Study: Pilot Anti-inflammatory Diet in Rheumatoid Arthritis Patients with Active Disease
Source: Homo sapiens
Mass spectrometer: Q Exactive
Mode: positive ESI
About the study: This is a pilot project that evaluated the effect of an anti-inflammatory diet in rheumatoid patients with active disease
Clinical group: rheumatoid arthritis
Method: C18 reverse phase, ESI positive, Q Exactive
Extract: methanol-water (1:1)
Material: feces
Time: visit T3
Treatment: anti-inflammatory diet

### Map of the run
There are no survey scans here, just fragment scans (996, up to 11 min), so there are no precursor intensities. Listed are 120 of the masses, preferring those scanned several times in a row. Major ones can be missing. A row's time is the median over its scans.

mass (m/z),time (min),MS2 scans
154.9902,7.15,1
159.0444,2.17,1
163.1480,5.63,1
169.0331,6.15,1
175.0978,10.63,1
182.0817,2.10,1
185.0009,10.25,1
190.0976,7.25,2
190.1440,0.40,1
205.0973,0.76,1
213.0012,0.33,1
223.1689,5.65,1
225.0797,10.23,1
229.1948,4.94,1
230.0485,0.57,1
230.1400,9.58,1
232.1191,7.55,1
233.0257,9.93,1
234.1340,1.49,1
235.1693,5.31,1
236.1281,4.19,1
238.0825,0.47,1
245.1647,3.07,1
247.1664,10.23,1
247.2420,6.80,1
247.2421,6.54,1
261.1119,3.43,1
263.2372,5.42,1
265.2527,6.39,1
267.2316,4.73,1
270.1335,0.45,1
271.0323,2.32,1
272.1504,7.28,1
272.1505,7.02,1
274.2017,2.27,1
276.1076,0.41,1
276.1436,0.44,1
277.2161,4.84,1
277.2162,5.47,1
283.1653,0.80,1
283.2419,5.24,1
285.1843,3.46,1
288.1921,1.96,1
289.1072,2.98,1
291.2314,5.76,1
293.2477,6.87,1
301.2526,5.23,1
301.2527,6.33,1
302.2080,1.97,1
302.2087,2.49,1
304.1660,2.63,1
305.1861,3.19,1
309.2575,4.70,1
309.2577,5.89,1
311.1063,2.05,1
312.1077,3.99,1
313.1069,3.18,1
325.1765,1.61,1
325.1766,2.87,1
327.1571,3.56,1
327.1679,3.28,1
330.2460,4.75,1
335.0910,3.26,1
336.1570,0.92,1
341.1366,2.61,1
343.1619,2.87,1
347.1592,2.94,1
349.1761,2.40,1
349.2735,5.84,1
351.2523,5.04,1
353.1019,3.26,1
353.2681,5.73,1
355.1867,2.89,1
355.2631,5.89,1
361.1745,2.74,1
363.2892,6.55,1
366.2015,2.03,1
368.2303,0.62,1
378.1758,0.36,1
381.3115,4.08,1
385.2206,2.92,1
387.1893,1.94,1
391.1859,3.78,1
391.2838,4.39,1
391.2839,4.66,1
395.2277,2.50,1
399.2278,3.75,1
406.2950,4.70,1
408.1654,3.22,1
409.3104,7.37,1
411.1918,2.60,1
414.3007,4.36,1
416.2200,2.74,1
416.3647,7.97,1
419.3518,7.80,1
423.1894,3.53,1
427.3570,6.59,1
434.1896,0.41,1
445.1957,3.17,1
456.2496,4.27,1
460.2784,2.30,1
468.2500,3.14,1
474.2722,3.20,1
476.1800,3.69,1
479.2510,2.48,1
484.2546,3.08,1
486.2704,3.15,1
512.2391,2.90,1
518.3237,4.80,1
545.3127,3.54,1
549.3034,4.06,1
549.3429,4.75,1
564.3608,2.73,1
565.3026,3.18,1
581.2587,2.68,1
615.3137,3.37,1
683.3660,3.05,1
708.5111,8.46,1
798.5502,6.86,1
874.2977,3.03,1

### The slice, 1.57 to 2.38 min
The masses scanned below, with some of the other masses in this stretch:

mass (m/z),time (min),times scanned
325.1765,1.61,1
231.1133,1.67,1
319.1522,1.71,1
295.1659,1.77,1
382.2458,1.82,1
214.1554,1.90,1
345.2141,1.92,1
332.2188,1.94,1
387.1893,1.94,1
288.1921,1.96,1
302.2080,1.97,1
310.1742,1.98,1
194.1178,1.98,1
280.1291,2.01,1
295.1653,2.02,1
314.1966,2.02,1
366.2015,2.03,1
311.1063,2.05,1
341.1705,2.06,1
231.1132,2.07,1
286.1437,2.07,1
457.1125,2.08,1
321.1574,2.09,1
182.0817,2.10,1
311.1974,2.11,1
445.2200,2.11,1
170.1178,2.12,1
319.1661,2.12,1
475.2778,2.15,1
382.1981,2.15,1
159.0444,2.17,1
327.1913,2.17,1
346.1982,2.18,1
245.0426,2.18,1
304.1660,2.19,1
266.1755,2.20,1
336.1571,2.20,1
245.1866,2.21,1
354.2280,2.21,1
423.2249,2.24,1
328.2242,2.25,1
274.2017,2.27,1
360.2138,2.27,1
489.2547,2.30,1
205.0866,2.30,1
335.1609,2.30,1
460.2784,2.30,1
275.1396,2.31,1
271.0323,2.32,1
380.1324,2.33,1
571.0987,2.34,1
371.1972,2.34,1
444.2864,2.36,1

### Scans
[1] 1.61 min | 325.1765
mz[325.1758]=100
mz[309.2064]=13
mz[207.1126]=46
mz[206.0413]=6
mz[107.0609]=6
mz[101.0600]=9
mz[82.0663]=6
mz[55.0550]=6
Best ion formula, uncertain: C16H25N2O5+. A better scan would help confirm this.
Peak formulas, by exact mass: 55.0550: C4H7+; 82.0663: C5H8N+; 101.0600: C5H9O2+; 107.0609: C6H7N2+; 207.1126: C11H15N2O2+; 325.1758: C16H25N2O5+ (precursor)

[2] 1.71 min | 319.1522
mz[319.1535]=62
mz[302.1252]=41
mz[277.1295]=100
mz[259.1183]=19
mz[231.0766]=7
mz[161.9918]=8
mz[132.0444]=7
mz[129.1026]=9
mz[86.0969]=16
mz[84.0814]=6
Best ion formula, uncertain: C14H19N6O3+.
Peak formulas, by exact mass: 84.0814: C5H10N+; 86.0969: C5H12N+; 129.1026: C6H13N2O+; 132.0444: C8H6NO+; 231.0766: C12H11N2O3+ (C2H8N4 lost); 277.1295: C13H17N4O3+ (CH2N2 lost); 302.1252: C14H16N5O3+ (NH3 lost); 319.1535: C14H19N6O3+ (precursor)

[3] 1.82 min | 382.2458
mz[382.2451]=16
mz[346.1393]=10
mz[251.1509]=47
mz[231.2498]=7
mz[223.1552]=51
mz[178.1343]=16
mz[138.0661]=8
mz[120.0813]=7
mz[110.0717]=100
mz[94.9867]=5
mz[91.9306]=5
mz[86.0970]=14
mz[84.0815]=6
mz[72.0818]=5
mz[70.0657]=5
Likely formula C18H31N5O4 ([M+H]+, ion C18H32N5O4+).
Candidates for C18H31N5O4 [M+H]+, with the chance of each: CC(C)CC(NC(=O)C(CC(C)C)NC(=O)C(N)Cc1cnc[nH]1)C(=O)O: 0.16; CCC(C)C(NC(=O)C(CC(C)C)NC(=O)C(N)Cc1cnc[nH]1)C(=O)O: 0.08; CCC(C)C(NC(=O)C(NC(=O)C(N)Cc1cnc[nH]1)C(C)CC)C(=O)O: 0.08; CCC(C)C(NC(=O)C(N)Cc1cnc[nH]1)C(=O)NC(CC(C)C)C(=O)O: 0.06; none of these: 0.62
Peak formulas, by exact mass: 70.0657: C4H8N+; 72.0818: C4H10N+; 84.0815: C5H10N+; 86.0970: C5H12N+; 110.0717: C5H8N3+; 120.0813: C8H10N+; 138.0661: C6H8N3O+; 178.1343: C10H16N3+; 223.1552: C11H19N4O+; 251.1509: C12H19N4O2+; 382.2451: C18H32N5O4+ (precursor)

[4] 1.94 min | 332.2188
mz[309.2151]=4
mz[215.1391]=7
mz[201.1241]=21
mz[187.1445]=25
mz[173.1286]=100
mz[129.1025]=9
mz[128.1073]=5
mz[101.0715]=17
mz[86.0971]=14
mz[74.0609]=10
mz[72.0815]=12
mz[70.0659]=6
Likely formula C15H29N3O5 ([M+H]+, ion C15H30N3O5+).
Candidates for C15H29N3O5 [M+H]+, with the chance of each: Thr-Val-Leu, CC(C)CC(NC(=O)C(NC(=O)C(N)C(C)O)C(C)C)C(=O)O: 0.20; Thr-Val-Ile, CCC(C)C(NC(=O)C(NC(=O)C(N)C(C)O)C(C)C)C(=O)O: 0.14; none of these: 0.66
Peak formulas, by exact mass: 70.0659: C4H8N+; 72.0815: C4H10N+; 74.0609: C3H8NO+; 86.0971: C5H12N+; 101.0715: C4H9N2O+; 128.1073: C7H14NO+; 129.1025: C6H13N2O+; 173.1286: C8H17N2O2+; 187.1445: C9H19N2O2+; 201.1241: C9H17N2O3+; 215.1391: C10H19N2O3+

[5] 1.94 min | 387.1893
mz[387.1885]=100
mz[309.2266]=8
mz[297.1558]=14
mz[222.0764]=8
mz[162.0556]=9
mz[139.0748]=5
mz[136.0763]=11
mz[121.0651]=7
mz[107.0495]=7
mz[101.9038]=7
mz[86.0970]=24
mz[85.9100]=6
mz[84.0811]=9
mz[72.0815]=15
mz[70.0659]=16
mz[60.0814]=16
Low-mass fragments fit 136.0763 C8H10NO+, 121.0651 C8H9O+, 107.0495 C7H7O+, 86.0970 C5H12N+, 84.0811 C5H10N+, 72.0815 C4H10N+, 70.0659 C4H8N+, 60.0814 C3H10N+. Commonly read as 136.0763 (tyrosine immonium), 86.0970 (leucine or isoleucine immonium), 84.0811 (lysine or pipecolate immonium), though other structures fit. No formula scored well. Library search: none.

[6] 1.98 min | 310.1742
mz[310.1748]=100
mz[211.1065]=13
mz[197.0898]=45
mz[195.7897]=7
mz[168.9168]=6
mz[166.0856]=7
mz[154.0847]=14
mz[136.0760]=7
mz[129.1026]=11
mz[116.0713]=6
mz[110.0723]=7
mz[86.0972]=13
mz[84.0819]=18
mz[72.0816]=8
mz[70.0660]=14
Likely formula C13H25N3O4 ([M+Na]+, ion C13H25N3NaO4+).
Peak formulas, by exact mass: 70.0660: C4H8N+; 72.0816: C4H10N+; 84.0819: C5H10N+; 86.0972: C5H12N+; 110.0723: C5H8N3+; 116.0713: C5H10NO2+; 129.1026: C6H13N2O+; 136.0760: C8H10NO+; 154.0847: C6H13NNaO2+; 197.0898: C7H14N2NaO3+; 211.1065: C8H16N2NaO3+ (C5H9NO lost); 310.1748: C13H25N3NaO4+ (precursor)

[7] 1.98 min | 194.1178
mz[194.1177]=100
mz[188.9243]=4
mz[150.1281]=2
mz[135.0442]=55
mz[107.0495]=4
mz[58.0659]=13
Tentatively (4-carboxyphenyl)methyl-trimethylazanium, C[N+](C)(C)Cc1ccc(C(=O)O)cc1 (C11H16NO2, [M]+).
Candidates for C11H16NO2 [M]+, with the chance of each: (4-carboxyphenyl)methyl-trimethylazanium, C[N+](C)(C)Cc1ccc(C(=O)O)cc1: 0.57; (3-carboxyphenyl)methyl-trimethylazanium, C[N+](C)(C)Cc1cccc(C(=O)O)c1: 0.06; none of these: 0.37
Peak formulas, by exact mass: 58.0659: C3H8N+; 107.0495: C7H7O+ (C4H9NO lost); 135.0442: C8H7O2+ (C3H9N lost); 150.1281: C10H16N+ (CO2 lost); 194.1177: C11H16NO2+ (precursor)

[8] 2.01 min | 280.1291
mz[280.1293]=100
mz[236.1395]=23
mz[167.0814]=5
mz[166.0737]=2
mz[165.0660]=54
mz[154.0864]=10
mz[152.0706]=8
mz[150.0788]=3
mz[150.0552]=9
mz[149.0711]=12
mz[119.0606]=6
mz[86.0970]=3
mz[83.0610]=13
Best ion formula, uncertain: C13H18N3O4+. This spectrum alone may not be enough to confirm it.
Candidates for C13H17N3O4 [M+H]+, with the chance of each: asparaginyl-phenylalanine, NC(=O)CC(N)C(=O)NC(Cc1ccccc1)C(=O)O: 0.30; NC(=O)C(Cc1ccccc1)NC(=O)C(N)CC(=O)O: 0.05; none of these: 0.65
Peak formulas, by exact mass: 83.0610: C4H7N2+; 86.0970: C5H12N+; 119.0606: C7H7N2+; 149.0711: C8H9N2O+; 150.0552: C8H8NO2+; 152.0706: C8H10NO2+; 154.0864: C8H12NO2+; 165.0660: C8H9N2O2+; 167.0814: C8H11N2O2+; 236.1395: C12H18N3O2+ (CO2 lost); 280.1293: C13H18N3O4+ (precursor)

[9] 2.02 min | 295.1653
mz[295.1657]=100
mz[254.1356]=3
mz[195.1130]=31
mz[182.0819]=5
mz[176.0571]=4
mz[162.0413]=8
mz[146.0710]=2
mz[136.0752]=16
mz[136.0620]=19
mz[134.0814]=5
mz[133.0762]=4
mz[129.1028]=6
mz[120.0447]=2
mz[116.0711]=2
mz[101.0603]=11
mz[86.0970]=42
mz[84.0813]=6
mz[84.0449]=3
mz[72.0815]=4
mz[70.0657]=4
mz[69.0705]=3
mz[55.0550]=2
Likely formula C15H22N2O4 ([M+H]+, ion C15H23N2O4+).
Peak formulas, by exact mass: 55.0550: C4H7+; 69.0705: C5H9+; 70.0657: C4H8N+; 72.0815: C4H10N+; 84.0449: C4H6NO+; 84.0813: C5H10N+; 86.0970: C5H12N+; 101.0603: C5H9O2+; 116.0711: C5H10NO2+; 120.0447: C7H6NO+; 129.1028: C6H13N2O+; 133.0762: C8H9N2+; 134.0814: C5H12NO3+; 136.0752: C8H10NO+; 182.0819: C9H12NO3+; 195.1130: C10H15N2O2+; 295.1657: C15H23N2O4+ (precursor)

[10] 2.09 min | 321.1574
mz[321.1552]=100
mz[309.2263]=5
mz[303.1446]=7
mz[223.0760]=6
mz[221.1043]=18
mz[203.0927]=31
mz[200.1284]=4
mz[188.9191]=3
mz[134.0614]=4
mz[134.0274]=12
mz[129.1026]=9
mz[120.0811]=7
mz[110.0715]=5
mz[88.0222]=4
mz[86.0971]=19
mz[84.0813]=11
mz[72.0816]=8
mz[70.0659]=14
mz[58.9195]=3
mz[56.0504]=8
Low-mass fragments fit 129.1026 C6H13N2O+, 120.0811 C8H10N+, 110.0715 C5H8N3+, 86.0971 C5H12N+, 84.0813 C5H10N+, 72.0816 C4H10N+, 70.0659 C4H8N+, 56.0504 C3H6N+. Commonly read as 120.0811 (phenylalanine immonium), 110.0715 (histidine immonium), 86.0971 (leucine or isoleucine immonium), though other structures fit. No formula scored well. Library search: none.

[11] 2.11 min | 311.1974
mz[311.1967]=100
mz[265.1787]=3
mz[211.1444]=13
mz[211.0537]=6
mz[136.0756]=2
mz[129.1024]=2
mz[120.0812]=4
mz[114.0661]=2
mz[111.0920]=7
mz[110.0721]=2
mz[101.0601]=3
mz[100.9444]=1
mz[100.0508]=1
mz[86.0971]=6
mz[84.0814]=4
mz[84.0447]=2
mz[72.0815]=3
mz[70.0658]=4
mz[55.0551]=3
Best ion formula, uncertain: C16H27N2O4+. This spectrum alone may not be enough to confirm it.
Peak formulas, by exact mass: 55.0551: C4H7+; 70.0658: C4H8N+; 72.0815: C4H10N+; 84.0447: C4H6NO+; 84.0814: C5H10N+; 86.0971: C5H12N+; 101.0601: C5H9O2+; 111.0920: C6H11N2+; 120.0812: C8H10N+; 129.1024: C6H13N2O+; 136.0756: C8H10NO+; 211.1444: C11H19N2O2+; 311.1967: C16H27N2O4+ (precursor)

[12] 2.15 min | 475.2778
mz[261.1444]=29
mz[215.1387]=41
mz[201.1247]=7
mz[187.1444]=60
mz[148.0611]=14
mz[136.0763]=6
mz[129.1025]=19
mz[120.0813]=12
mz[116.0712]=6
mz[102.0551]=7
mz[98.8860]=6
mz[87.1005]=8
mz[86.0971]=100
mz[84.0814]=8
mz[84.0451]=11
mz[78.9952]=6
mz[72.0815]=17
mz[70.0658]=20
Best ion formula, uncertain: C21H39N4O8+.
Peak formulas, by exact mass: 70.0658: C4H8N+; 72.0815: C4H10N+; 84.0451: C4H6NO+; 84.0814: C5H10N+; 86.0971: C5H12N+; 102.0551: C4H8NO2+; 116.0712: C5H10NO2+; 120.0813: C8H10N+; 129.1025: C6H13N2O+; 136.0763: C8H10NO+; 148.0611: C5H10NO4+; 187.1444: C9H19N2O2+; 201.1247: C9H17N2O3+; 215.1387: C10H19N2O3+; 261.1444: C11H21N2O5+

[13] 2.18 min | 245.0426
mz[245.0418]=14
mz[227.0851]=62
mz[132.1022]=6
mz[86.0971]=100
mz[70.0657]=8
Low-mass fragments fit 70.0657 C4H8N+. No formula scored well. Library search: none.

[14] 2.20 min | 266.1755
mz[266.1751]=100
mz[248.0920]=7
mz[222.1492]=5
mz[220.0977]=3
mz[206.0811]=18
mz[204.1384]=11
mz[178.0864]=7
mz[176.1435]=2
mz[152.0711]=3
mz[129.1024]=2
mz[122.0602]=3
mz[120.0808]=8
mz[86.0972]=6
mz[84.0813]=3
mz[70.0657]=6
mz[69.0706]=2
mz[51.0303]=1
Best ion formula, uncertain: C15H24NO3+.
Peak formulas, by exact mass: 69.0706: C5H9+; 70.0657: C4H8N+; 84.0813: C5H10N+; 86.0972: C5H12N+; 120.0808: C8H10N+; 122.0602: C7H8NO+; 152.0711: C8H10NO2+; 176.1435: C12H18N+ (C3H6O3 lost); 178.0864: C10H12NO2+ (C5H12O lost); 204.1384: C13H18NO+ (C2H6O2 lost); 222.1492: C13H20NO2+ (C2H4O lost); 266.1751: C15H24NO3+ (precursor)

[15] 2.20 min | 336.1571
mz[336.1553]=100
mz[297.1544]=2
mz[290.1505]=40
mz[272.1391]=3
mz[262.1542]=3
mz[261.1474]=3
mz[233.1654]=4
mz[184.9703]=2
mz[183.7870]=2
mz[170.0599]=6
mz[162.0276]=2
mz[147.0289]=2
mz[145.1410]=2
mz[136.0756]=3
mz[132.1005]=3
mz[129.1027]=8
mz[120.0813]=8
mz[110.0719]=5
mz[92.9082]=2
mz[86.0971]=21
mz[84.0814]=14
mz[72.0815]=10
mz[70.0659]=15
Best ion formula, uncertain: C16H22N3O5+.
Peak formulas, by exact mass: 70.0659: C4H8N+; 72.0815: C4H10N+; 84.0814: C5H10N+; 86.0971: C5H12N+; 110.0719: C5H8N3+; 120.0813: C8H10N+; 129.1027: C6H13N2O+; 136.0756: C8H10NO+; 147.0289: C5H7O5+; 170.0599: C11H8NO+; 233.1654: C14H21N2O+; 272.1391: C15H18N3O2+ (CH2O2 + H2O lost); 290.1505: C15H20N3O3+ (CH2O2 lost); 336.1553: C16H22N3O5+ (precursor)

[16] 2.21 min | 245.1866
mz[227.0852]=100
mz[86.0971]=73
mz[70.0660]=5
Best ion formula, uncertain: C12H25N2O3+. Some main peaks are unassigned, so the spectrum may be mixed.

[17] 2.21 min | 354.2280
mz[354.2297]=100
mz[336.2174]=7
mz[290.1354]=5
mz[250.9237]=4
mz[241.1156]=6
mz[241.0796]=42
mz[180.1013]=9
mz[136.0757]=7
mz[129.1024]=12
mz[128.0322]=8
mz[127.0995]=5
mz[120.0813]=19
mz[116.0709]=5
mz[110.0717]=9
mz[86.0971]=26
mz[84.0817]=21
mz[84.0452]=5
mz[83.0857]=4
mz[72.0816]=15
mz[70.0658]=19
Losses from the precursor: H2O to 336.2174. Low-mass fragments fit 120.0813 C8H10N+, 116.0709 C5H10NO2+, 86.0971 C5H12N+, 84.0817 C5H10N+, 84.0452 C4H6NO+, 83.0857 C6H11+, 72.0816 C4H10N+, 70.0658 C4H8N+. Commonly read as 120.0813 (phenylalanine immonium), 86.0971 (leucine or isoleucine immonium), 84.0817 (lysine or pipecolate immonium), though other structures fit. No formula scored well. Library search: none.

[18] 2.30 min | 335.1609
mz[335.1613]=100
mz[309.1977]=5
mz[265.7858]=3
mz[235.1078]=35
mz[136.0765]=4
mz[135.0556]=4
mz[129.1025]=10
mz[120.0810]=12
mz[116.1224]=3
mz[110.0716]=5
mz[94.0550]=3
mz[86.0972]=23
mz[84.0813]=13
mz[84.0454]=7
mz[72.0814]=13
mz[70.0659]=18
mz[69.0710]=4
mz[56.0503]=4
Best ion formula, uncertain: C17H23N2O5+. This ion alone may not settle the call.
Peak formulas, by exact mass: 56.0503: C3H6N+; 69.0710: C5H9+; 70.0659: C4H8N+; 72.0814: C4H10N+; 84.0454: C4H6NO+; 84.0813: C5H10N+; 86.0972: C5H12N+; 120.0810: C8H10N+; 129.1025: C6H13N2O+; 135.0556: C7H7N2O+; 136.0765: C8H10NO+; 235.1078: C12H15N2O3+; 335.1613: C17H23N2O5+ (precursor)

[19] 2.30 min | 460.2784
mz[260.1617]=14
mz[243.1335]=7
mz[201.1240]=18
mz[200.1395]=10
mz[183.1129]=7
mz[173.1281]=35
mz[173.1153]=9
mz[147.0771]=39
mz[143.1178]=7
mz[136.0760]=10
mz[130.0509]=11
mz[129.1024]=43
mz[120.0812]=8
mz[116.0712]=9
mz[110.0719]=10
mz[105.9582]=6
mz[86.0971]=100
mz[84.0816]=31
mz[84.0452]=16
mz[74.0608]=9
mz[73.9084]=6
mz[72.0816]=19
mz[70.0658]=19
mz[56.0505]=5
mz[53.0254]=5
Likely formula C20H37N5O7 ([M+H]+, ion C20H38N5O7+).
Peak formulas, by exact mass: 56.0505: C3H6N+; 70.0658: C4H8N+; 72.0816: C4H10N+; 74.0608: C3H8NO+; 84.0452: C4H6NO+; 84.0816: C5H10N+; 86.0971: C5H12N+; 110.0719: C5H8N3+; 116.0712: C5H10NO2+; 120.0812: C8H10N+; 129.1024: C6H13N2O+; 130.0509: C5H8NO3+; 136.0760: C8H10NO+; 143.1178: C7H15N2O+; 147.0771: C5H11N2O3+; 173.1281: C8H17N2O2+; 183.1129: C9H15N2O2+; 200.1395: C9H18N3O2+; 201.1240: C9H17N2O3+; 260.1617: C11H22N3O4+

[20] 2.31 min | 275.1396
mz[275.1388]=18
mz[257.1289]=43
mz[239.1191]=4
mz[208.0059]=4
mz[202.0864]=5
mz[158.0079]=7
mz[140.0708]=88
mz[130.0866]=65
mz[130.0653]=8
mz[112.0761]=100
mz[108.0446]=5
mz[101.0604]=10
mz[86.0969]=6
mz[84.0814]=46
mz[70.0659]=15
Likely formula C15H18N2O3 ([M+H]+, ion C15H19N2O3+).
Candidates for C15H18N2O3 [M+H]+, with the chance of each: O=C(O)CCCCNCC(=O)c1c[nH]c2ccccc12 (in silico): 0.10; none of these: 0.90
Peak formulas, by exact mass: 70.0659: C4H8N+; 84.0814: C5H10N+; 86.0969: C5H12N+; 101.0604: C5H9O2+; 108.0446: C6H6NO+; 112.0761: C6H10NO+; 130.0653: C9H8N+; 130.0866: C6H12NO2+; 140.0708: C7H10NO2+; 202.0864: C12H12NO2+ (C3H7NO lost); 239.1191: C15H15N2O+ (2 H2O lost); 257.1289: C15H17N2O2+ (H2O lost); 275.1388: C15H19N2O3+ (precursor)

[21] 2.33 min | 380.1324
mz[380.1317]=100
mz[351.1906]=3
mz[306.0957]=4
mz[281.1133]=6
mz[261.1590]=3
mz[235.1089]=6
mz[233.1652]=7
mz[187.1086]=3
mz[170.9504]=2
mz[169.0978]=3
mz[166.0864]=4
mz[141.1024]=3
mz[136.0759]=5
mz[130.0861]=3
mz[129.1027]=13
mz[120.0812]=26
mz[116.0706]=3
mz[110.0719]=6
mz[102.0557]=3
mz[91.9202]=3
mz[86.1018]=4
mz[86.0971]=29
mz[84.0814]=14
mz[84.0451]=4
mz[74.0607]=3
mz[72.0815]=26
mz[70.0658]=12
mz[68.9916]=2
Low-mass fragments fit 169.0978 C8H13N2O2+, 136.0759 C8H10NO+, 129.1027 C6H13N2O+, 120.0812 C8H10N+, 116.0706 C5H10NO2+, 102.0557 C4H8NO2+, 86.0971 C5H12N+, 84.0814 C5H10N+, 84.0451 C4H6NO+, 74.0607 C3H8NO+, 72.0815 C4H10N+, 70.0658 C4H8N+. Commonly read as 136.0759 (tyrosine immonium), 120.0812 (phenylalanine immonium), 86.0971 (leucine or isoleucine immonium), though other structures fit. No formula scored well. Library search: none.

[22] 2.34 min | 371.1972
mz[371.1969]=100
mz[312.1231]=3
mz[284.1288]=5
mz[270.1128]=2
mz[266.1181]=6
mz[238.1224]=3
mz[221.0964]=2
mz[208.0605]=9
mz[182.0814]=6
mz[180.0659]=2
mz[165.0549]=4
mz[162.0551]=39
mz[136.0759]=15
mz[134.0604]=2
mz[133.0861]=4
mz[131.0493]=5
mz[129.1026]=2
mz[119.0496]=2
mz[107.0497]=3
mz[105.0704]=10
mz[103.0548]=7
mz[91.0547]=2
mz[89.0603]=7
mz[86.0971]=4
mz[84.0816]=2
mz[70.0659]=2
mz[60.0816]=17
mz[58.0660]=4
Likely formula C21H27N2O4 ([M]+, ion C21H27N2O4+). A better scan would help confirm this.
Candidates for C21H27N2O4 [M]+, with the chance of each: C[N+](C)(C)C(Cc1ccccc1)C(=O)NC(Cc1ccc(O)cc1)C(=O)O (in silico): 0.13; none of these: 0.87
Peak formulas, by exact mass: 58.0660: C3H8N+; 60.0816: C3H10N+; 70.0659: C4H8N+; 84.0816: C5H10N+; 86.0971: C5H12N+; 91.0547: C7H7+; 103.0548: C8H7+; 105.0704: C8H9+; 107.0497: C7H7O+; 119.0496: C8H7O+; 129.1026: C6H13N2O+; 131.0493: C9H7O+; 134.0604: C8H8NO+; 136.0759: C8H10NO+; 162.0551: C9H8NO2+; 165.0549: C9H9O3+; 180.0659: C9H10NO3+; 182.0814: C9H12NO3+; 208.0605: C10H10NO4+; 221.0964: C16H13O+; 238.1224: C16H16NO+; 266.1181: C17H16NO2+; 270.1128: C16H16NO3+; 284.1288: C17H18NO3+ (C4H9NO lost); 312.1231: C18H18NO4+ (C3H9N lost); 371.1969: C21H27N2O4+ (precursor)

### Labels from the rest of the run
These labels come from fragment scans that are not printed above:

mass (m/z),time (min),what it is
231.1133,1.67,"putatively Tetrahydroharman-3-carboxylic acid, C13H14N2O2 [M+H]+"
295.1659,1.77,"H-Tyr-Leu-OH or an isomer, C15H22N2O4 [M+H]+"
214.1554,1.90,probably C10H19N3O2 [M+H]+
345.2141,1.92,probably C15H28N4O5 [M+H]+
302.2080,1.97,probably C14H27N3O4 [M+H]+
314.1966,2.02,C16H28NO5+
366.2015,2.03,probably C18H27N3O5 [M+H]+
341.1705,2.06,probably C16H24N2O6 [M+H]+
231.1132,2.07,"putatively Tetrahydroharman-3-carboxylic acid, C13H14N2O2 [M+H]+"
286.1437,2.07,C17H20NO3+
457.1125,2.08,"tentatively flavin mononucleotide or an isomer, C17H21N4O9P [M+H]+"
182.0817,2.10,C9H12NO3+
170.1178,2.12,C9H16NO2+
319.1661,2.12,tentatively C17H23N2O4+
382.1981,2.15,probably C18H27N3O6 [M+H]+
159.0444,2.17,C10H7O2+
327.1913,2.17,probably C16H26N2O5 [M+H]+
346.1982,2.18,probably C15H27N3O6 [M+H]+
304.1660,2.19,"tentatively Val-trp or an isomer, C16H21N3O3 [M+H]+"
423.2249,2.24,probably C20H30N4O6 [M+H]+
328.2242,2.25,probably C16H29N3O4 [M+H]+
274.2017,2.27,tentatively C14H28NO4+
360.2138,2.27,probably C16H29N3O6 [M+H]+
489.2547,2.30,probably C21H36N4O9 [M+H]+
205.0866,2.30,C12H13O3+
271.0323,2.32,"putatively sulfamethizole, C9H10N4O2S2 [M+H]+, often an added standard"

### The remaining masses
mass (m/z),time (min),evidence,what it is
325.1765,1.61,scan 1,tentatively C16H25N2O5+
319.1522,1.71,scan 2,tentatively C14H19N6O3+
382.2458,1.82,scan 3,probably C18H31N5O4 [M+H]+
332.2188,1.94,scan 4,probably C15H29N3O5 [M+H]+
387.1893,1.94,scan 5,not assigned
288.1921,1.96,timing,probably [M+H]+ of the molecule that gives 310.1742 (C13H25N3O4)
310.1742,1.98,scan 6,probably C13H25N3O4 [M+Na]+
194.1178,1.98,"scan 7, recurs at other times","tentatively (4-carboxyphenyl)methyl-trimethylazanium, C11H16NO2 [M]+, usually a lab contaminant (perhaps background, or a peak's tail)"
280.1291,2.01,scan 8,tentatively C13H18N3O4+
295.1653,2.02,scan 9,probably C15H22N2O4 [M+H]+
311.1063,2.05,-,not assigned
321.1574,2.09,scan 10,not assigned
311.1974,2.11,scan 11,tentatively C16H27N2O4+
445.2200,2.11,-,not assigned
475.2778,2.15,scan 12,tentatively C21H39N4O8+
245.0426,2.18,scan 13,not assigned
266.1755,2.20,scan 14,tentatively C15H24NO3+
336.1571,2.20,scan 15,tentatively C16H22N3O5+
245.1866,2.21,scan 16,tentatively C12H25N2O3+ (the spectrum may be mixed)
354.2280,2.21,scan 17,not assigned
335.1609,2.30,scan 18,tentatively C17H23N2O5+
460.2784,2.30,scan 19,probably C20H37N5O7 [M+H]+
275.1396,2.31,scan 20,probably C15H18N2O3 [M+H]+
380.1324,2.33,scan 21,not assigned
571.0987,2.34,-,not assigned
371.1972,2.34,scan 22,probably C21H27N2O4 [M]+
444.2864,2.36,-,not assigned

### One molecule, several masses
- At 1.98 min, 2 masses probably come from one molecule, C13H25N3O4: 310.1742 [M+Na]+ and 288.1921 [M+H]+.